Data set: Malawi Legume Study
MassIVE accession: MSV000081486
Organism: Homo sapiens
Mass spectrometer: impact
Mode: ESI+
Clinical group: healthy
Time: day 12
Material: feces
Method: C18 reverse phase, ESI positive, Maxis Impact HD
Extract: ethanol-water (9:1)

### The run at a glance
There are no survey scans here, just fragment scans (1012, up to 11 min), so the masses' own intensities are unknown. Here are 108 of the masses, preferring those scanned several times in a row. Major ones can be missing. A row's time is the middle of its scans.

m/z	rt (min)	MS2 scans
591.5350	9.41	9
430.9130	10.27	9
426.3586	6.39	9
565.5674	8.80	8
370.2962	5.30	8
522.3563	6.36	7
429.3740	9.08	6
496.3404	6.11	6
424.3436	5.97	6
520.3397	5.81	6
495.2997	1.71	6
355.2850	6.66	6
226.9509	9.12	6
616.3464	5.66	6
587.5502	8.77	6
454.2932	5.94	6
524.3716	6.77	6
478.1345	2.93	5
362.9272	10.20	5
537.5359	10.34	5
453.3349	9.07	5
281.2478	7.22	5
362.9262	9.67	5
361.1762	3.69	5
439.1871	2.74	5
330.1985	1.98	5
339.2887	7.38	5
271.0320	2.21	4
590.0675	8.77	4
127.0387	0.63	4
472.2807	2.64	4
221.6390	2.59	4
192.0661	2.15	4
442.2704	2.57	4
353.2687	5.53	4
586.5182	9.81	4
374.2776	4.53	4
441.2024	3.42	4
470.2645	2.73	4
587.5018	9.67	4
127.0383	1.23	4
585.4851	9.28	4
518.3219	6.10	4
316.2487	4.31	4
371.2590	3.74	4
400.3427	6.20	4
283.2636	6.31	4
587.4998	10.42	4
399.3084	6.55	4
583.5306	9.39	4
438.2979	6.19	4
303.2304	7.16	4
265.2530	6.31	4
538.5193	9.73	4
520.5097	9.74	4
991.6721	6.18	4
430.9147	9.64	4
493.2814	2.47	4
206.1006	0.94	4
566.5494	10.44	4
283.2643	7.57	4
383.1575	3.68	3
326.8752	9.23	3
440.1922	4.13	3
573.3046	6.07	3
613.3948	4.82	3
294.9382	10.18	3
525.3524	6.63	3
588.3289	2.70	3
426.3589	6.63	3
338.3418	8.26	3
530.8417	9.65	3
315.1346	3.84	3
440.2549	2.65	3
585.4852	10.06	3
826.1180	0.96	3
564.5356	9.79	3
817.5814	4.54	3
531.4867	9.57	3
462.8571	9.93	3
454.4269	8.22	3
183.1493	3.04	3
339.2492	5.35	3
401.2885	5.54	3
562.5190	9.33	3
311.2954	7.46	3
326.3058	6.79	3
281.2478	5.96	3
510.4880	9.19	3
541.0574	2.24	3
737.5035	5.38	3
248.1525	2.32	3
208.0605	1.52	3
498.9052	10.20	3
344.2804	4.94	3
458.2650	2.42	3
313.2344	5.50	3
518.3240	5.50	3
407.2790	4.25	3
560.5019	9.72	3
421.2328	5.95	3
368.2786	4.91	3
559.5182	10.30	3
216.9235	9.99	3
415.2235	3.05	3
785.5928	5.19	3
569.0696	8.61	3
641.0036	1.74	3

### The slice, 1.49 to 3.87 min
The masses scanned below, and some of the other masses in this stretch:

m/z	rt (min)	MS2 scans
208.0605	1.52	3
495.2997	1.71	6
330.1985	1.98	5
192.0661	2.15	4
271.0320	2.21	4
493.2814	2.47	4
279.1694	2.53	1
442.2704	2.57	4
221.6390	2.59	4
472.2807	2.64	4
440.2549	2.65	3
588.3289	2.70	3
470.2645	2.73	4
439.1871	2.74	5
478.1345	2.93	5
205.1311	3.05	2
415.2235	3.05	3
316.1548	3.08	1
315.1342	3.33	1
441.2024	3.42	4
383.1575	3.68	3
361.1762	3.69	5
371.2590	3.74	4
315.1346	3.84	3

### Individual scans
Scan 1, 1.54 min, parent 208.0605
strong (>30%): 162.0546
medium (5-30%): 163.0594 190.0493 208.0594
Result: Likely formula C10H9NO4 ([M+H]+, ion C10H10NO4+).
Chance of each structure for C10H9NO4 [M+H]+:
  2-(6-hydroxy-2-oxo-1,3-dihydroindol-3-yl)acetic acid, O=C(O)CC1C(=O)Nc2cc(O)ccc21: 0.08
  2-(7-hydroxy-2-oxo-1,3-dihydroindol-3-yl)acetic acid, O=C(O)CC1C(=O)Nc2c(O)cccc21: 0.07
  2-(5-hydroxy-2-oxo-1,3-dihydroindol-3-yl)acetic acid, O=C(O)CC1C(=O)Nc2ccc(O)cc21 (in silico): 0.05
  none of these: 0.80
Peak assignments:
  m/z 208.0594 precursor
  m/z 190.0493 C10H8NO3+ loss of H2O
  m/z 162.0546 C9H8NO2+ loss of CH2O2

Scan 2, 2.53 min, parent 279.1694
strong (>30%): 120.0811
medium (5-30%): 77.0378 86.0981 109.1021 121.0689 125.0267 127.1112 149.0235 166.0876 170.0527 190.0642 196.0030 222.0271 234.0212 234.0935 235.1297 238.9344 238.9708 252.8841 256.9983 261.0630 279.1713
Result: Likely formula C15H22N2O3 ([M+H]+, ion C15H23N2O3+). Class: Carboxylic acids and derivatives.
Peak assignments:
  m/z 279.1713 precursor
  m/z 149.0235 C8H5O3+
  m/z 127.1112 C8H15O+
  m/z 120.0811 C8H10N+
  m/z 109.1021 C8H13+
  m/z 77.0378 C6H5+

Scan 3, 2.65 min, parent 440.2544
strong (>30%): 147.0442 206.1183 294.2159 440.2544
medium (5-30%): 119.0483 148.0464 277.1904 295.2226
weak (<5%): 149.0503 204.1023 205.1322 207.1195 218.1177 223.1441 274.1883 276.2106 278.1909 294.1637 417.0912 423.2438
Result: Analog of Dicoumaroyl Spermidine (O=C(C=Cc1ccc(O)cc1)NCCCCNCCCNC(=O)C=Cc1ccc(O)cc1); mass difference +2.0157, +H2. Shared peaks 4, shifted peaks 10. Ion C25H34N3O4+, neutral C25H33N3O4. The scaffold is a hypothesis.
Peak assignments:
  m/z 440.2544 precursor
  m/z 294.2159 C16H28N3O2+
  m/z 277.1904 C16H25N2O2+
  m/z 223.1441 C12H19N2O2+
  m/z 206.1183 C12H16NO2+
  m/z 205.1322 C12H17N2O+
  m/z 204.1023 C12H14NO2+
  m/z 147.0442 C9H7O2+
  m/z 119.0483 C8H7O+

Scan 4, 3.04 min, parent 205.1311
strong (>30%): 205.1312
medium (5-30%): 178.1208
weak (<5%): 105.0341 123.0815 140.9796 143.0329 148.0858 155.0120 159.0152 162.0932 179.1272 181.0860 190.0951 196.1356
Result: Ion formula C10H18N2NaO+; adduct and structure open.
Peak assignments:
  m/z 205.1312 precursor
  m/z 178.1208 C9H17NNaO+ loss of HCN
  m/z 105.0341 C7H5O+

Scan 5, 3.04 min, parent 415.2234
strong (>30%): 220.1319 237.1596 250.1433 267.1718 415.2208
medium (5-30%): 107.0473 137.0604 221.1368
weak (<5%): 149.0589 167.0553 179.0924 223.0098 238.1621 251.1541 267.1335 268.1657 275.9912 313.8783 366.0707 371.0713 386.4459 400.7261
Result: Likely formula C23H30N2O5 ([M+H]+, ion C23H31N2O5+). Class: Phenols.
Chance of each structure for C23H30N2O5 [M+H]+:
  COc1cc(CCC(=O)NCCCCNC(=O)CCc2ccc(O)cc2)ccc1O (in silico): 0.20
  none of these: 0.80
Peak assignments:
  m/z 415.2208 precursor
  m/z 267.1718 C14H23N2O3+
  m/z 267.1335 C13H19N2O4+
  m/z 251.1541 C17H19N2+
  m/z 250.1433 C14H20NO3+
  m/z 237.1596 C13H21N2O2+
  m/z 220.1319 C13H18NO2+
  m/z 179.0924 C7H15O5+
  m/z 149.0589 C9H9O2+
  m/z 137.0604 C8H9O2+

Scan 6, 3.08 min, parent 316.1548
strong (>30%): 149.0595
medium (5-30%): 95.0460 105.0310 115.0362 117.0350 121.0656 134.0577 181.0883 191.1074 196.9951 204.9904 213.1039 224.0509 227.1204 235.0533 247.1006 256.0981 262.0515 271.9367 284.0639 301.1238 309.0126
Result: Likely formula C18H21NO4 ([M+H]+, ion C18H22NO4+).
Chance of each structure for C18H21NO4 [M+H]+:
  Cephalotaxine, COC1=CC23CCCN2CCc2cc4c(cc2C3C1O)OCO4: 0.07
  COc1cc(CNCc2ccc3c(c2)OCCO3)cc(OC)c1: 0.04
  none of these: 0.89
Peak assignments:
  m/z 256.0981 C15H14NO3+ loss of C3H8O
  m/z 191.1074 C12H15O2+
  m/z 149.0595 C9H9O2+
  m/z 121.0656 C8H9O+

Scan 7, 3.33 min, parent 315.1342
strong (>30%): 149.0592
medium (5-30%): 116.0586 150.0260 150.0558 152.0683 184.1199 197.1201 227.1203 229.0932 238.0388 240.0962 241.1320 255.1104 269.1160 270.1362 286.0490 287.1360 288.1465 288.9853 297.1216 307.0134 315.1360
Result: Likely formula C17H18N2O4 ([M+H]+, ion C17H19N2O4+).
Peak assignments:
  m/z 315.1360 precursor
  m/z 297.1216 C17H17N2O3+ loss of H2O
  m/z 241.1320 C15H17N2O+ loss of C2H2O3
  m/z 150.0558 C8H8NO2+
  m/z 149.0592 C9H9O2+

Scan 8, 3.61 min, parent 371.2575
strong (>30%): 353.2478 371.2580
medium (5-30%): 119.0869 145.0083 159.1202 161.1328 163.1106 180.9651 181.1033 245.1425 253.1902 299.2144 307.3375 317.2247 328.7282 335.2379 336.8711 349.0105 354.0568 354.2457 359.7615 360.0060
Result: Ion formula C24H35O3+; adduct and structure open.
Peak assignments:
  m/z 371.2580 precursor
  m/z 353.2478 C24H33O2+ loss of H2O
  m/z 335.2379 C24H31O+ loss of 2 H2O
  m/z 317.2247 C24H29+ loss of 3 H2O
  m/z 163.1106 C11H15O+
  m/z 161.1328 C12H17+

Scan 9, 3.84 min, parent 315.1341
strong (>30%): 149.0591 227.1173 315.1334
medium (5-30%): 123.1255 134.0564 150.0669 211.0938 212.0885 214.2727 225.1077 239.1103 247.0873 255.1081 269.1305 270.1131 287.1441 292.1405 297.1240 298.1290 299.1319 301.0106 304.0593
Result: Likely formula C17H18N2O4 ([M+H]+, ion C17H19N2O4+).
Peak assignments:
  m/z 315.1334 precursor
  m/z 297.1240 C17H17N2O3+ loss of H2O
  m/z 270.1131 C16H16NO3+ loss of CH3NO
  m/z 247.0873 C16H11N2O+
  m/z 227.1173 C14H15N2O+ loss of C3H4O3
  m/z 149.0591 C9H9O2+

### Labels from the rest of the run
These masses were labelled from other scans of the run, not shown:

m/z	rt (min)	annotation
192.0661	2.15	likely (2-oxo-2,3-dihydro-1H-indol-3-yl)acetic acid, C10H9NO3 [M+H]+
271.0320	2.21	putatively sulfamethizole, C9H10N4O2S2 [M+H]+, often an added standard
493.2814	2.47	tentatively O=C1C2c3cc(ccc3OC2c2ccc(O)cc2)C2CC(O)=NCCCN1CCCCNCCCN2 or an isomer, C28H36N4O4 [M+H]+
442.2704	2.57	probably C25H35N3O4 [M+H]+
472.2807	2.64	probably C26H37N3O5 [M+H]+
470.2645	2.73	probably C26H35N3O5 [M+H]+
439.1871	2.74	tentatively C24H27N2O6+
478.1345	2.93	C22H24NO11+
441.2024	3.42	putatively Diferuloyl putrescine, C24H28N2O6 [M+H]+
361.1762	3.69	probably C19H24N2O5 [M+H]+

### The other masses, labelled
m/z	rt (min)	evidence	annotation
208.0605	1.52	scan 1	probably C10H9NO4 [M+H]+
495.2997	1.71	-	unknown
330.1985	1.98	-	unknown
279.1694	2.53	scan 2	probably C15H22N2O3 [M+H]+
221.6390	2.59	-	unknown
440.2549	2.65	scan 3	C25H34N3O4+
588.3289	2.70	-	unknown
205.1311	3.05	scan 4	C10H18N2NaO+
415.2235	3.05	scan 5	probably C23H30N2O5 [M+H]+
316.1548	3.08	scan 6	probably C18H21NO4 [M+H]+
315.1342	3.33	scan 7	probably C17H18N2O4 [M+H]+
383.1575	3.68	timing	probably [M+Na]+ of the molecule that gives 361.1762 (C19H24N2O5)
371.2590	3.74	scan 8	C24H35O3+
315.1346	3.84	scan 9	probably C17H18N2O4 [M+H]+

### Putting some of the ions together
- At 3.69 min, 2 masses probably come from one molecule, C19H24N2O5: 361.1762 [M+H]+ and 383.1575 [M+Na]+.